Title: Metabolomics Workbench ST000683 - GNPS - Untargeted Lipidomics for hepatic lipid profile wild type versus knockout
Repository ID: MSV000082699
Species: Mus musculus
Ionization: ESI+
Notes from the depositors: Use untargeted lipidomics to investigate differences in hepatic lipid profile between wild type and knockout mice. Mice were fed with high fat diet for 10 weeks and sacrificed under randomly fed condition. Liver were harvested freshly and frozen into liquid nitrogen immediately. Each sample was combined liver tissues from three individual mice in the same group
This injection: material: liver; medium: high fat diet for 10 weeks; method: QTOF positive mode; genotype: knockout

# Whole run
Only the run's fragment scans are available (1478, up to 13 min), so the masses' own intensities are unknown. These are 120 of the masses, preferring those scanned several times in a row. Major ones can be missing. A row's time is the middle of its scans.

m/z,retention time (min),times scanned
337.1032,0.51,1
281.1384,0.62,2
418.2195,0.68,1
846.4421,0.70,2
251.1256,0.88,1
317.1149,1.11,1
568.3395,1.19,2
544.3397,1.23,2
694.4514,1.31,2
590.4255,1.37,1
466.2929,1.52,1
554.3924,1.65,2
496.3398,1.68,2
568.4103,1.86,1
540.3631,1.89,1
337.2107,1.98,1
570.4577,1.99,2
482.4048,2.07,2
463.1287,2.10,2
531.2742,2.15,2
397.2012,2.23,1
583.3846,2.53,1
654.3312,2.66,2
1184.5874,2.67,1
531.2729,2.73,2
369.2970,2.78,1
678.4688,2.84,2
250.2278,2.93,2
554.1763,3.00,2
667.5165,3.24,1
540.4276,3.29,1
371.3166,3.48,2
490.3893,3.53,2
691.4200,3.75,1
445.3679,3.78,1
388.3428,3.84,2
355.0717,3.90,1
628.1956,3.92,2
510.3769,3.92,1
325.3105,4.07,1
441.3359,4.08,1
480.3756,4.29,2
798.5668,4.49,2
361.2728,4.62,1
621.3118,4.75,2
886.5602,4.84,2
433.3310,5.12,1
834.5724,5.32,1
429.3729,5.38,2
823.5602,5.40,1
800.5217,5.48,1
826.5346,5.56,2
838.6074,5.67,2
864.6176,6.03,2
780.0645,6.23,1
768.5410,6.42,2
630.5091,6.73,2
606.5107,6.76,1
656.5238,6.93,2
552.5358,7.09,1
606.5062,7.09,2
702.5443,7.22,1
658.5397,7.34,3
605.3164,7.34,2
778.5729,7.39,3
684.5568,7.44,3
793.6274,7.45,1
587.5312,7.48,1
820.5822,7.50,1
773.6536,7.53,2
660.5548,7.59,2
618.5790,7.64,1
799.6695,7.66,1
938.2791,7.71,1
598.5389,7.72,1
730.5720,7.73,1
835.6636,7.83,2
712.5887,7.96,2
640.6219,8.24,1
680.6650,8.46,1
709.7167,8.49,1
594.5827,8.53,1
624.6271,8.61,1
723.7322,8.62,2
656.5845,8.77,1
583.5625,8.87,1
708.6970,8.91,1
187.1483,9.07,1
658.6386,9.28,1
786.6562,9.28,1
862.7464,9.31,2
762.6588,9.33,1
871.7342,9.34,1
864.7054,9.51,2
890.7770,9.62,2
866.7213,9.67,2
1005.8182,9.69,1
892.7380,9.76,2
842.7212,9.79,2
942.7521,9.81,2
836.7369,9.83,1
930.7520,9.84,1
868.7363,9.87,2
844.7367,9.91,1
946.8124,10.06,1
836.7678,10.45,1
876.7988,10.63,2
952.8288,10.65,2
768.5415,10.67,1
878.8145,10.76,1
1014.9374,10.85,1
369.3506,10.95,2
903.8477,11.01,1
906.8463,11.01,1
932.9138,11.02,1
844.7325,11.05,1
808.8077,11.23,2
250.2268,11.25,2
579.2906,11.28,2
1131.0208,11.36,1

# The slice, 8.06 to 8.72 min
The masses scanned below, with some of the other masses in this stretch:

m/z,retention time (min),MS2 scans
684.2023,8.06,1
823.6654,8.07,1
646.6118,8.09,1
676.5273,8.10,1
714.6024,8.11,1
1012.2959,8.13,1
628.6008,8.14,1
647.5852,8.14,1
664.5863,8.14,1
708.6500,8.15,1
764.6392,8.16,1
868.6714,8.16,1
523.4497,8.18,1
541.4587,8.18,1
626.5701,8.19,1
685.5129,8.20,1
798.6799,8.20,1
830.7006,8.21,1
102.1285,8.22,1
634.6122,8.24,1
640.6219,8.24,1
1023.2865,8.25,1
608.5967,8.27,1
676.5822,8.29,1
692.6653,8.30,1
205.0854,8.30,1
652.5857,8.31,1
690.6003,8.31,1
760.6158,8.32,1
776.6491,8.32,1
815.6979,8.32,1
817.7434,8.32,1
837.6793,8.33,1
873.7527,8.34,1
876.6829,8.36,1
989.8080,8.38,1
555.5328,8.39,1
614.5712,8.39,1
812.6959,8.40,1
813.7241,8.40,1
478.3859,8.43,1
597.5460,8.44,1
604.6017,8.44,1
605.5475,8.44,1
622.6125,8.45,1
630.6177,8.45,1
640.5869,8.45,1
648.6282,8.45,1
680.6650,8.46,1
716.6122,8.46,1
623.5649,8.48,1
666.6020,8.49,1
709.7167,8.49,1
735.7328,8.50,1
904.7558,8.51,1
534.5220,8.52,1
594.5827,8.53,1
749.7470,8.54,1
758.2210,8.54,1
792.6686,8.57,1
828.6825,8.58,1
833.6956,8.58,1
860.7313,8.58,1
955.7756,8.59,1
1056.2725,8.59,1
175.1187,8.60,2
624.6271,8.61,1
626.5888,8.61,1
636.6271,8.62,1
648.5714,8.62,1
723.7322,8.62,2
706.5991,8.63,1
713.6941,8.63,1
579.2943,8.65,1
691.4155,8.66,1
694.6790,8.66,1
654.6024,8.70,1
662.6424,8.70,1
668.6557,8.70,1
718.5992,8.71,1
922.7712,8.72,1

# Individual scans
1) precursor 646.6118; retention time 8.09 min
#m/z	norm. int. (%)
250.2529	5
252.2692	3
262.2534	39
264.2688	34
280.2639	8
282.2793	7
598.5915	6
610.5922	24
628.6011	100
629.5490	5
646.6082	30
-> [M+H]+ of Cer 42:3;O2, C42H79NO3 (rule-based lipid annotation).
Fragment ions: 646.6082 = C42H80NO3+ (precursor); 628.6011 = C42H78NO2+ (H2O lost); 610.5922 = C42H76NO+ (2 H2O lost); 598.5915 = C41H76NO+ (CH4O2 lost); 282.2793 = C18H36NO+; 280.2639 = C18H34NO+; 264.2688 = C18H34N+; 262.2534 = C18H32N+; 250.2529 = C17H32N+

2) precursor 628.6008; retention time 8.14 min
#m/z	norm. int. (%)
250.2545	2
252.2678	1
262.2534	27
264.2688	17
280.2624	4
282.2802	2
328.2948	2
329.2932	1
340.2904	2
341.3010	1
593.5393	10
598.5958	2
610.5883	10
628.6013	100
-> Elutes with scan 1, and the two masses fit one molecule, C42H79NO3, as [M+H]+ there and [M+H-H2O]+ here. So this ion is probably C42H78NO2+.
Fragment ions: 628.6013 = C42H78NO2+ (precursor); 610.5883 = C42H76NO+ (H2O lost); 598.5958 = C41H76NO+ (CH2O lost); 282.2802 = C18H36NO+; 280.2624 = C18H34NO+; 264.2688 = C18H34N+; 262.2534 = C18H32N+; 252.2678 = C17H34N+; 250.2545 = C17H32N+

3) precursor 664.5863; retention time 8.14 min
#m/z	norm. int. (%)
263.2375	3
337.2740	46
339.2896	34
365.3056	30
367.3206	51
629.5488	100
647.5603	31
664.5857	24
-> Fragments are those of a diacylglycerol. Mass fits DG 38:3, C41H74O5, as [M+NH4]+.
Fragment ions: 664.5857 = C41H78NO5+ (precursor); 647.5603 = C41H75O5+ (NH3 lost); 629.5488 = C41H73O4+ (H2O + NH3 lost); 367.3206 = C23H43O3+; 365.3056 = C23H41O3+; 339.2896 = C21H39O3+; 337.2740 = C21H37O3+

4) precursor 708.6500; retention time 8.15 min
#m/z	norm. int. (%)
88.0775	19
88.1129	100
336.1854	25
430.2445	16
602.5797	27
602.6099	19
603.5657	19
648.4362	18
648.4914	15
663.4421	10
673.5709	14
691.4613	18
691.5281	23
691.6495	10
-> Best ion formula, uncertain: C44H86NO5+.

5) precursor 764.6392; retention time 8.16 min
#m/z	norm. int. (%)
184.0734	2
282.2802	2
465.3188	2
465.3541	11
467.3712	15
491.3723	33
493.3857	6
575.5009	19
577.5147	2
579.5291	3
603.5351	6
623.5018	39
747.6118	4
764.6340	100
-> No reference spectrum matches. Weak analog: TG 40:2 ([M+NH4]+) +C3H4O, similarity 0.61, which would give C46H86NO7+. Formula: undetermined.

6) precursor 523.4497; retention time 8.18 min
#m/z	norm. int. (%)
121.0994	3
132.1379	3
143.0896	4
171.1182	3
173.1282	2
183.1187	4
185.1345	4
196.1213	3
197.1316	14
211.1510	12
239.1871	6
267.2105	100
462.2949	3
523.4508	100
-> Ion formula C36H59O2+; adduct and structure open. A better scan would help confirm this. (p = 0.94).
Fragment ions: 523.4508 = C36H59O2+ (precursor); 267.2105 = C20H27+; 197.1316 = C15H17+

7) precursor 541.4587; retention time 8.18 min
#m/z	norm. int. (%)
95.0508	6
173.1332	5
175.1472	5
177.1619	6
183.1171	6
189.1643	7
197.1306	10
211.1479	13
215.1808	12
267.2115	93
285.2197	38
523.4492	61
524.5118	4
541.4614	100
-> Best ion formula, uncertain: C36H61O3+. (p = 0.54).
Fragment ions: 541.4614 = C36H61O3+ (precursor); 523.4492 = C36H59O2+ (H2O lost); 285.2197 = C20H29O+; 267.2115 = C20H27+; 215.1808 = C16H23+; 211.1479 = C16H19+; 189.1643 = C14H21+; 183.1171 = C14H15+; 175.1472 = C13H19+; 173.1332 = C13H17+

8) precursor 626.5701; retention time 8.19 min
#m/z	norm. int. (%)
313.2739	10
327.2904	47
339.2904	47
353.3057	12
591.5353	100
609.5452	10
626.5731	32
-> The fragments point to diacylglycerol: DG 17:0_18:1, C38H72O5, [M+NH4]+. Double-bond positions are not determined.
Fragment ions: 626.5731 = C38H76NO5+ (precursor); 609.5452 = C38H73O5+ (NH3 lost); 591.5353 = C38H71O4+ (H2O + NH3 lost); 353.3057 = C22H41O3+; 339.2904 = C21H39O3+; 327.2904 = C20H39O3+; 313.2739 = C19H37O3+

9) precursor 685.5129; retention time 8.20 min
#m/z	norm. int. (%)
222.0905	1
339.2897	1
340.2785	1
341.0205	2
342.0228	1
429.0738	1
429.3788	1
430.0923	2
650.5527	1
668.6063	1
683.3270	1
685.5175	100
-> Appears at about the same time as scan 3, and together they fit one molecule, C41H74O5, as [M+NH4]+ there and [M+K]+ here. The ion is then C41H74KO5+.

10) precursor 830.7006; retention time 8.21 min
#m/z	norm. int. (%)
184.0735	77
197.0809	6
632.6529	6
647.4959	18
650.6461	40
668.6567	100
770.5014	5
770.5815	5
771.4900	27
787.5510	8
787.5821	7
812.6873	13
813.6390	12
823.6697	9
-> [M+H]+ of PC O-40:1, C48H96NO7P (rule-based lipid annotation). Sum composition; the individual chains are not resolved.
Fragment ions: 812.6873 = C48H95NO6P+ (H2O lost); 668.6567 = C42H86NO4+; 650.6461 = C42H84NO3+; 647.4959 = C36H72O7P+; 197.0809 = C10H13O4+; 184.0735 = C5H15NO4P+

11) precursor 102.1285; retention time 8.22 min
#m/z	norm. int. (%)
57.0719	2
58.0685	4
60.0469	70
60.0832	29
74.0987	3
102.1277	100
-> Best ion formula, uncertain: C6H16N+.

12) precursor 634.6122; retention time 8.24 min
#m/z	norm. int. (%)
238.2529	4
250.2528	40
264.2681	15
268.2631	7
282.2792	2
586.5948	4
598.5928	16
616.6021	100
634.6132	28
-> Likely formula C41H79NO3 ([M+H]+, ion C41H80NO3+). (p = 0.99).
Fragment ions: 634.6132 = C41H80NO3+ (precursor); 616.6021 = C41H78NO2+ (H2O lost); 598.5928 = C41H76NO+ (2 H2O lost); 268.2631 = C17H34NO+; 264.2681 = C18H34N+; 250.2528 = C17H32N+; 238.2529 = C16H32N+

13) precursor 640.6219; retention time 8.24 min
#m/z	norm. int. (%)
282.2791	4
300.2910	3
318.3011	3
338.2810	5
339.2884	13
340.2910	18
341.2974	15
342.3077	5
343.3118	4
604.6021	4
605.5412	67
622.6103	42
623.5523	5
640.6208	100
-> Ion formula C40H82NO4+; adduct and structure open.

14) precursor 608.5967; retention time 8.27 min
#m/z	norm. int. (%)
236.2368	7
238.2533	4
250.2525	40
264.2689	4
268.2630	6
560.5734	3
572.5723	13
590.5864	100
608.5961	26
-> A weak lead: Cer 39:1;O2, C39H77NO3, [M+H]+. (p = 0.60).
Fragment ions: 608.5961 = C39H78NO3+ (precursor); 590.5864 = C39H76NO2+ (H2O lost); 572.5723 = C39H74NO+ (2 H2O lost); 268.2630 = C17H34NO+; 250.2525 = C17H32N+; 236.2368 = C16H30N+

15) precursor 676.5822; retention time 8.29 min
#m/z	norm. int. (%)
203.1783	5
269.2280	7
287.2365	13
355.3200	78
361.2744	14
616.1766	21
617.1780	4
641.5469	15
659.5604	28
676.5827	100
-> The fragments point to diacylglycerol: DG 19:0_20:4, C42H74O5, [M+NH4]+.
Fragment ions: 676.5827 = C42H78NO5+ (precursor); 659.5604 = C42H75O5+ (NH3 lost); 641.5469 = C42H73O4+ (H2O + NH3 lost); 361.2744 = C23H37O3+; 355.3200 = C22H43O3+; 287.2365 = C20H31O+; 269.2280 = C20H29+; 203.1783 = C15H23+

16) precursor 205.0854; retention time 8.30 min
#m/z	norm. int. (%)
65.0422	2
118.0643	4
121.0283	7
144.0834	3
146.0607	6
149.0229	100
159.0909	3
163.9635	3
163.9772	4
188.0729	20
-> [M+H-H2O]+ of C12H14O4; a weak lead is Monobutyl phthalate, CCCCOC(=O)c1ccccc1C(=O)O or something close to it. (p = 0.63). Likely class: Benzene and substituted derivatives.
Fragment ions: 149.0229 = C8H5O3+ (C4H8 lost); 121.0283 = C7H5O2+ (C5H8O lost)
Structure candidates for C12H14O4 [M+H-H2O]+, most likely first: 0.36 Monobutyl phthalate, CCCCOC(=O)c1ccccc1C(=O)O; 0.64 something else

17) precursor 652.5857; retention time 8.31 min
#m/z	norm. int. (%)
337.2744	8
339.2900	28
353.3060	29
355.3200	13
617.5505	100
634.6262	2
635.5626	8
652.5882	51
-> Fragments are those of a diacylglycerol. Mass fits DG 37:2, C40H74O5, as [M+NH4]+. Only the total of carbons and double bonds is known.
Fragment ions: 652.5882 = C40H78NO5+ (precursor); 635.5626 = C40H75O5+ (NH3 lost); 617.5505 = C40H73O4+ (H2O + NH3 lost); 355.3200 = C22H43O3+; 353.3060 = C22H41O3+; 339.2900 = C21H39O3+; 337.2744 = C21H37O3+

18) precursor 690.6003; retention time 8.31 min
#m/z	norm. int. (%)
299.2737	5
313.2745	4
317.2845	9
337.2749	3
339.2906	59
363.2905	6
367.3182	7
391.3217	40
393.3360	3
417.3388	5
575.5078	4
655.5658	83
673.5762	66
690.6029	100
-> Lipid: DG 18:1_22:3 (C43H76O5, [M+NH4]+).
Fragment ions: 690.6029 = C43H80NO5+ (precursor); 673.5762 = C43H77O5+ (NH3 lost); 655.5658 = C43H75O4+ (H2O + NH3 lost); 417.3388 = C27H45O3+; 391.3217 = C25H43O3+; 367.3182 = C23H43O3+; 363.2905 = C23H39O3+; 339.2906 = C21H39O3+; 317.2845 = C22H37O+; 313.2745 = C19H37O3+; 299.2737 = C22H35+

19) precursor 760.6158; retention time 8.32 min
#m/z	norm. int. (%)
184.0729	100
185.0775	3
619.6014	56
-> Ion formula C43H87NO7P+; adduct and structure open. (p = 0.94). Likely class: Glycerophospholipids.
Fragment ions: 619.6014 = C41H79O3+; 184.0729 = C5H15NO4P+

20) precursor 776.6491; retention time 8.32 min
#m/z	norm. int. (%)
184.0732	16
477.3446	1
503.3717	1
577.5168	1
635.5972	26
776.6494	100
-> [M+H]+ of PC O-36:0, C44H90NO7P (rule-based lipid annotation). Only the total of carbons and double bonds is known.
Fragment ions: 776.6494 = C44H91NO7P+ (precursor); 635.5972 = C41H79O4+; 184.0732 = C5H15NO4P+

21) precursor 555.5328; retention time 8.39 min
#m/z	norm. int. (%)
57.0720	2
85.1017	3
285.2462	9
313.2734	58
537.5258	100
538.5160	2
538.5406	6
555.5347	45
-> Ion formula C35H71O4+; adduct and structure open. (p = 1.00). Likely class: Glycerolipids.
Fragment ions: 555.5347 = C35H71O4+ (precursor); 537.5258 = C35H69O3+ (H2O lost); 313.2734 = C19H37O3+

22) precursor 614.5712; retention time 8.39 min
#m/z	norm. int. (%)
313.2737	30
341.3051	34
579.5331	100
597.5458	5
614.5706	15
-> Level 3: DG 16:0_18:0 | C37H72O5 | [M+NH4]+.
Fragment ions: 614.5706 = C37H76NO5+ (precursor); 597.5458 = C37H73O5+ (NH3 lost); 579.5331 = C37H71O4+ (H2O + NH3 lost); 341.3051 = C21H41O3+; 313.2737 = C19H37O3+

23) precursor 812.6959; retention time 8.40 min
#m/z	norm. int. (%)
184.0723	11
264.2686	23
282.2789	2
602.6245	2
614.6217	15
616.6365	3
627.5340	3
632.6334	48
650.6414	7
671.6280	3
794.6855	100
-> Likely formula C48H93NO8 ([M+H]+, ion C48H94NO8+). (p = 1.00). Likely class: Sphingolipids.
Fragment ions: 794.6855 = C48H92NO7+ (H2O lost); 650.6414 = C42H84NO3+; 632.6334 = C42H82NO2+; 614.6217 = C42H80NO+; 264.2686 = C18H34N+

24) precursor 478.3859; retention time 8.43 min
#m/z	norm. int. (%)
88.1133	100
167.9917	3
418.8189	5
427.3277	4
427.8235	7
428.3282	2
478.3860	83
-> Best ion formula, uncertain: C29H52NO4+. A better scan would help confirm this. (p = 0.80).
Fragment ions: 478.3860 = C29H52NO4+ (precursor); 88.1133 = C5H14N+

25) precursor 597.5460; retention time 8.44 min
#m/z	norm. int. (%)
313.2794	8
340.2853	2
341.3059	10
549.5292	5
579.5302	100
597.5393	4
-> Comes out with scan 22, and together they fit one molecule, C37H72O5, as [M+NH4]+ there and [M+H]+ here. So this ion is probably C37H73O5+.
Fragment ions: 597.5393 = C37H73O5+ (precursor); 579.5302 = C37H71O4+ (H2O lost); 341.3059 = C21H41O3+

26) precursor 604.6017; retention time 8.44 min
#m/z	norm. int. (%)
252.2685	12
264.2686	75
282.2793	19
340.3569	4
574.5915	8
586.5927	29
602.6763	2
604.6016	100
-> Ion formula C40H78NO2+; adduct and structure open. (p = 1.00). Likely class: Sphingolipids.
Fragment ions: 604.6016 = C40H78NO2+ (precursor); 586.5927 = C40H76NO+ (H2O lost); 574.5915 = C39H76NO+ (CH2O lost); 340.3569 = C22H46NO+; 282.2793 = C18H36NO+; 264.2686 = C18H34N+; 252.2685 = C17H34N+

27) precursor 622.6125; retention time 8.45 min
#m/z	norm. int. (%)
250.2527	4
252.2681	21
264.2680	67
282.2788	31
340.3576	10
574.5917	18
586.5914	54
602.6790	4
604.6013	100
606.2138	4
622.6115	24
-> [M+H]+ of Cer 18:1;O2/22:0, C40H79NO3 (rule-based lipid annotation).
Fragment ions: 622.6115 = C40H80NO3+ (precursor); 604.6013 = C40H78NO2+ (H2O lost); 586.5914 = C40H76NO+ (2 H2O lost); 574.5917 = C39H76NO+ (CH4O2 lost); 340.3576 = C22H46NO+; 282.2788 = C18H36NO+; 264.2680 = C18H34N+; 252.2681 = C17H34N+

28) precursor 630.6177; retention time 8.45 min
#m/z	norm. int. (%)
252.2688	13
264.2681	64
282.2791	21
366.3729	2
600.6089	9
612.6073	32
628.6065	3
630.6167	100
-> Ion formula C42H80NO2+; adduct and structure open. (p = 1.00). Likely class: Sphingolipids.
Fragment ions: 630.6167 = C42H80NO2+ (precursor); 612.6073 = C42H78NO+ (H2O lost); 600.6089 = C41H78NO+ (CH2O lost); 282.2791 = C18H36NO+; 264.2681 = C18H34N+; 252.2688 = C17H34N+

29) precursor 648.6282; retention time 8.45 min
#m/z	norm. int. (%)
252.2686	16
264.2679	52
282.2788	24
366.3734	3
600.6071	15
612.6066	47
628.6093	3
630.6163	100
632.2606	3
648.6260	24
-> ceramide; Cer 18:1;O2/24:1; C42H81NO3; [M+H]+. Double-bond positions are not determined.
Fragment ions: 648.6260 = C42H82NO3+ (precursor); 630.6163 = C42H80NO2+ (H2O lost); 612.6066 = C42H78NO+ (2 H2O lost); 600.6071 = C41H78NO+ (CH4O2 lost); 282.2788 = C18H36NO+; 264.2679 = C18H34N+; 252.2686 = C17H34N+

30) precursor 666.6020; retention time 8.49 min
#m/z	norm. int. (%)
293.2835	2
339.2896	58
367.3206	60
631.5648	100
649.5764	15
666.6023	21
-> [M+NH4]+ of DG 18:1_20:1, C41H76O5 (rule-based lipid annotation). Double-bond positions are not determined.
Fragment ions: 666.6023 = C41H80NO5+ (precursor); 649.5764 = C41H77O5+ (NH3 lost); 631.5648 = C41H75O4+ (H2O + NH3 lost); 367.3206 = C23H43O3+; 339.2896 = C21H39O3+

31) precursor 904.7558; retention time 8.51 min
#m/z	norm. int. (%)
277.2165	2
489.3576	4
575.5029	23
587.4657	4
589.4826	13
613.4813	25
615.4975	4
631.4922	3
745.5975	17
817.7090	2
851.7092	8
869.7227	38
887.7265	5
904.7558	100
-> Likely formula C55H98O8 ([M+NH4]+, ion C55H102NO8+). (p = 0.97). Likely class: Glycerolipids.
Fragment ions: 904.7558 = C55H102NO8+ (precursor); 887.7265 = C55H99O8+ (NH3 lost); 869.7227 = C55H97O7+ (H2O + NH3 lost); 851.7092 = C55H95O6+ (2 H2O + NH3 lost); 745.5975 = C46H81O7+; 631.4922 = C39H67O6+; 615.4975 = C39H67O5+; 589.4826 = C37H65O5+; 587.4657 = C37H63O5+; 575.5029 = C37H67O4+; 489.3576 = C30H49O5+; 277.2165 = C18H29O2+

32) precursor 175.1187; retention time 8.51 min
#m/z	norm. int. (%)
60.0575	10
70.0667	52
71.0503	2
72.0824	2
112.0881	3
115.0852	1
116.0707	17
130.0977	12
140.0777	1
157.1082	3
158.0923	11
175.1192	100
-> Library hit: Arginine; C6H14N4O2; [M+H]+; C(CNC(=N)N)CC(N)C(=O)O. Belongs to Organic acids and derivatives / Carboxylic acids and derivatives.
Fragment ions: 175.1192 = C6H15N4O2+ (precursor); 158.0923 = C6H12N3O2+ (NH3 lost); 157.1082 = C6H13N4O+ (H2O lost); 130.0977 = C5H12N3O+ (CH3NO lost); 116.0707 = C5H10NO2+ (piece *CCCC(N)C(=O)O); 115.0852 = C5H11N2O+ (CH4N2O lost); 112.0881 = C5H10N3+ (CH5NO2 lost); 71.0503 = C4H7O+

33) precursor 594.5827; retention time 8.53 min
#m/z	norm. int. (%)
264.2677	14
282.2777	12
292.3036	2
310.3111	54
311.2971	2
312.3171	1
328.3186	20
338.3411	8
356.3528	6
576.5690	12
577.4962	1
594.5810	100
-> Likely formula C38H75NO3 ([M+H]+, ion C38H76NO3+). (p = 0.92). Likely class: Fatty Acyls.
Fragment ions: 594.5810 = C38H76NO3+ (precursor); 576.5690 = C38H74NO2+ (H2O lost); 356.3528 = C22H46NO2+; 338.3411 = C22H44NO+; 328.3186 = C20H42NO2+; 310.3111 = C20H40NO+; 282.2777 = C18H36NO+; 264.2677 = C18H34N+
Structure candidates for C38H75NO3 [M+H]+, most likely first: 0.18 2-(octadecanoylamino)ethyl octadecanoate, CCCCCCCCCCCCCCCCCC(=O)NCCOC(=O)CCCCCCCCCCCCCCCCC; 0.03 N-(2-hydroxyethyl)-N-octadecanoyloctadecanamide, CCCCCCCCCCCCCCCCCC(=O)N(CCO)C(=O)CCCCCCCCCCCCCCCCC; 0.79 something else

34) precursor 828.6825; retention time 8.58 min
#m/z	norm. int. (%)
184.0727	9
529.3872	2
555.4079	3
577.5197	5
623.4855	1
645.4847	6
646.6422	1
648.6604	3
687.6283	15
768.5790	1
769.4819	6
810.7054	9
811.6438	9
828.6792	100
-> Lipid: PC O-40:2 (C48H94NO7P, [M+H]+).
Fragment ions: 828.6792 = C48H95NO7P+ (precursor); 687.6283 = C45H83O4+; 645.4847 = C36H70O7P+; 577.5197 = C37H69O4+; 184.0727 = C5H15NO4P+

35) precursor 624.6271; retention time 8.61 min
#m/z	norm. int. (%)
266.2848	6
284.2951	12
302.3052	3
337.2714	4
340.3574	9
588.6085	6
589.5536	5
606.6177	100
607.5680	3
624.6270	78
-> [M+H]+ of Cer 40:0;O2, C40H81NO3; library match, given at the level the spectrum supports. Belongs to ceramide.
Fragment ions: 624.6270 = C40H82NO3+ (precursor); 606.6177 = C40H80NO2+ (H2O lost); 588.6085 = C40H78NO+ (2 H2O lost); 340.3574 = C22H46NO+; 302.3052 = C18H40NO2+; 284.2951 = C18H38NO+; 266.2848 = C18H36N+

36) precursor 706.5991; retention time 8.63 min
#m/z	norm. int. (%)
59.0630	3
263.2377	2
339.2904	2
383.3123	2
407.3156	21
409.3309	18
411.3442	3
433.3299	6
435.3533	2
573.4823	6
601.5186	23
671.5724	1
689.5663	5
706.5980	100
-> triacylglycerol; TG 40:3; C43H76O6; [M+NH4]+.
Fragment ions: 706.5980 = C43H80NO6+ (precursor); 689.5663 = C43H77O6+ (NH3 lost); 601.5186 = C39H69O4+; 433.3299 = C27H45O4+; 411.3442 = C25H47O4+; 409.3309 = C25H45O4+; 407.3156 = C25H43O4+; 383.3123 = C23H43O4+; 339.2904 = C21H39O3+; 263.2377 = C18H31O+

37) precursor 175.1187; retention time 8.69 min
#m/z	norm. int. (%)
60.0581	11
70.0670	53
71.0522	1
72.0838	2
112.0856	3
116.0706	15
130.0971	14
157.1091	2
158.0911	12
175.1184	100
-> Arginine, C6H14N4O2, [M+H]+, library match (level 2). SMILES N=C(N)NCCCC(N)C(=O)O.
Fragment ions: 175.1184 = C6H15N4O2+ (precursor); 158.0911 = C6H12N3O2+ (NH3 lost); 157.1091 = C6H13N4O+ (H2O lost); 130.0971 = C5H12N3O+ (CH3NO lost); 116.0706 = C5H10NO2+ (piece *CCCC(N)C(=O)O); 112.0856 = C5H10N3+ (CH5NO2 lost)

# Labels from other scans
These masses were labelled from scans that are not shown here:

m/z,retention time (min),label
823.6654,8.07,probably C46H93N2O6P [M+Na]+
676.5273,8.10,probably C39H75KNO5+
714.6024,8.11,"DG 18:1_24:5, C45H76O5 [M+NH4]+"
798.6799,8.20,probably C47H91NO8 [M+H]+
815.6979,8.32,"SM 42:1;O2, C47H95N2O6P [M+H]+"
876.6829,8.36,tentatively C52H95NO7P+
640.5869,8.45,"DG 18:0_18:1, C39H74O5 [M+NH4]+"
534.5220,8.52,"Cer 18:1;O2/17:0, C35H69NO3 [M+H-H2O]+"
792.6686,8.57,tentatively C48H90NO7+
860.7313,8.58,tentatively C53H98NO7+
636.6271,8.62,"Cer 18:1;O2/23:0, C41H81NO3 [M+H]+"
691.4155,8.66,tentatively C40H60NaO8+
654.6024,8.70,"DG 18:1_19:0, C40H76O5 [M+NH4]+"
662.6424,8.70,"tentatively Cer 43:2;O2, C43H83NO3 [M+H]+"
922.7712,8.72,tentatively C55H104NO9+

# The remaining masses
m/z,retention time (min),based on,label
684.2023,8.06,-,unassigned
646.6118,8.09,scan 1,"Cer 42:3;O2, C42H79NO3 [M+H]+"
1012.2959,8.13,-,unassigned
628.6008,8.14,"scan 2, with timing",probably [M+H-H2O]+ of the molecule that gives 646.6118 (Cer 42:3;O2)
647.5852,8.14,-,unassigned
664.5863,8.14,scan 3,"DG 38:3, C41H74O5 [M+NH4]+"
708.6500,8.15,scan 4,tentatively C44H86NO5+
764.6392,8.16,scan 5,unassigned
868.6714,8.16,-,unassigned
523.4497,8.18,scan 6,probably C36H59O2+
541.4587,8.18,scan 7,tentatively C36H61O3+
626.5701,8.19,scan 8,"DG 17:0_18:1, C38H72O5 [M+NH4]+"
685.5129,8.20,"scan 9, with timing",probably [M+K]+ of the molecule that gives 664.5863 (DG 38:3)
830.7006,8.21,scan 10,"PC O-40:1, C48H96NO7P [M+H]+"
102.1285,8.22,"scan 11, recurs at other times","tentatively C6H16N+ (perhaps background, or a peak's tail)"
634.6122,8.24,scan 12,probably C41H79NO3 [M+H]+
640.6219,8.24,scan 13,probably C40H82NO4+
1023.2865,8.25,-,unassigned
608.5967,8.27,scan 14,"tentatively Cer 39:1;O2, C39H77NO3 [M+H]+"
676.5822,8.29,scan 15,"DG 19:0_20:4, C42H74O5 [M+NH4]+"
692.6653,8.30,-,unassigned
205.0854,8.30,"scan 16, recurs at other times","tentatively Monobutyl phthalate or an isomer, C12H14O4 [M+H-H2O]+, usually a lab contaminant (perhaps background, or a peak's tail)"
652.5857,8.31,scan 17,"DG 37:2, C40H74O5 [M+NH4]+"
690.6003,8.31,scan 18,"DG 18:1_22:3, C43H76O5 [M+NH4]+"
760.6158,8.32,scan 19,C43H87NO7P+
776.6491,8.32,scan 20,"PC O-36:0, C44H90NO7P [M+H]+"
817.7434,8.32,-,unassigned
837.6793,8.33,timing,probably [M+Na]+ of the molecule that gives 815.6979 (SM 42:1;O2)
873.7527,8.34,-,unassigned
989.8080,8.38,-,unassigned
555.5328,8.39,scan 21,C35H71O4+
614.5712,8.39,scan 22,"DG 16:0_18:0, C37H72O5 [M+NH4]+"
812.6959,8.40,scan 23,probably C48H93NO8 [M+H]+
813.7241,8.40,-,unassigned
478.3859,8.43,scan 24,tentatively C29H52NO4+
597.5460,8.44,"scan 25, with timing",probably [M+H]+ of the molecule that gives 614.5712 (DG 16:0_18:0)
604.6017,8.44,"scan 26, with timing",probably [M+H-H2O]+ of the molecule that gives 622.6125 (Cer 18:1;O2/22:0)
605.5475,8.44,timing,probably [M+H-H2O]+ of the molecule that gives 640.5869 (DG 18:0_18:1)
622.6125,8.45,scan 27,"Cer 18:1;O2/22:0, C40H79NO3 [M+H]+"
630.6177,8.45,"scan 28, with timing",probably [M+H-H2O]+ of the molecule that gives 648.6282 (Cer 18:1;O2/24:1)
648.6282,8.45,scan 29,"Cer 18:1;O2/24:1, C42H81NO3 [M+H]+"
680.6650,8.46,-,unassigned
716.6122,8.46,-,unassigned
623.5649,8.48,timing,probably [M+H]+ of the molecule that gives 640.5869 (DG 18:0_18:1)
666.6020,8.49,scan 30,"DG 18:1_20:1, C41H76O5 [M+NH4]+"
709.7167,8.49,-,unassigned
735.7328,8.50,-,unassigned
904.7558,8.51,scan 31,probably C55H98O8 [M+NH4]+
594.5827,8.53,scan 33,probably C38H75NO3 [M+H]+
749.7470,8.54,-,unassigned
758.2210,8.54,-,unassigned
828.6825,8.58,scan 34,"PC O-40:2, C48H94NO7P [M+H]+"
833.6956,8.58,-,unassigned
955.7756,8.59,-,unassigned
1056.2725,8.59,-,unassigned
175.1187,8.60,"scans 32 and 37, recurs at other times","putatively Arginine, C6H14N4O2 [M+H]+ (perhaps background, or a peak's tail)"
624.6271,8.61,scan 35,"putatively Cer 40:0;O2, C40H81NO3 [M+H]+"
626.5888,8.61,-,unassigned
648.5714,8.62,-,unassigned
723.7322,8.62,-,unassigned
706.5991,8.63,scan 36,"TG 40:3, C43H76O6 [M+NH4]+"
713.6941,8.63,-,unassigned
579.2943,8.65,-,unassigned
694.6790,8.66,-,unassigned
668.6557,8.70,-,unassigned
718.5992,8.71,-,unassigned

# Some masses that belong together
- At 8.09 min, 2 masses probably come from one molecule, Cer 42:3;O2 (C42H79NO3): 646.6118 [M+H]+ and 628.6008 [M+H-H2O]+.
- At 8.14 min, 2 masses probably come from one molecule, DG 38:3 (C41H74O5): 664.5863 [M+NH4]+ and 685.5129 [M+K]+.
- At 8.32 min, 2 masses probably come from one molecule, SM 42:1;O2 (C47H95N2O6P): 815.6979 [M+H]+ and 837.6793 [M+Na]+.
- At 8.39 min, 2 masses probably come from one molecule, DG 16:0_18:0 (C37H72O5): 614.5712 [M+NH4]+ and 597.5460 [M+H]+.
- At 8.45 min, 2 masses probably come from one molecule, Cer 18:1;O2/22:0 (C40H79NO3): 622.6125 [M+H]+ and 604.6017 [M+H-H2O]+.
- At 8.45 min, 3 masses probably come from one molecule, DG 18:0_18:1 (C39H74O5): 640.5869 [M+NH4]+, 623.5649 [M+H]+ and 605.5475 [M+H-H2O]+.
- At 8.45 min, 2 masses probably come from one molecule, Cer 18:1;O2/24:1 (C42H81NO3): 648.6282 [M+H]+ and 630.6177 [M+H-H2O]+.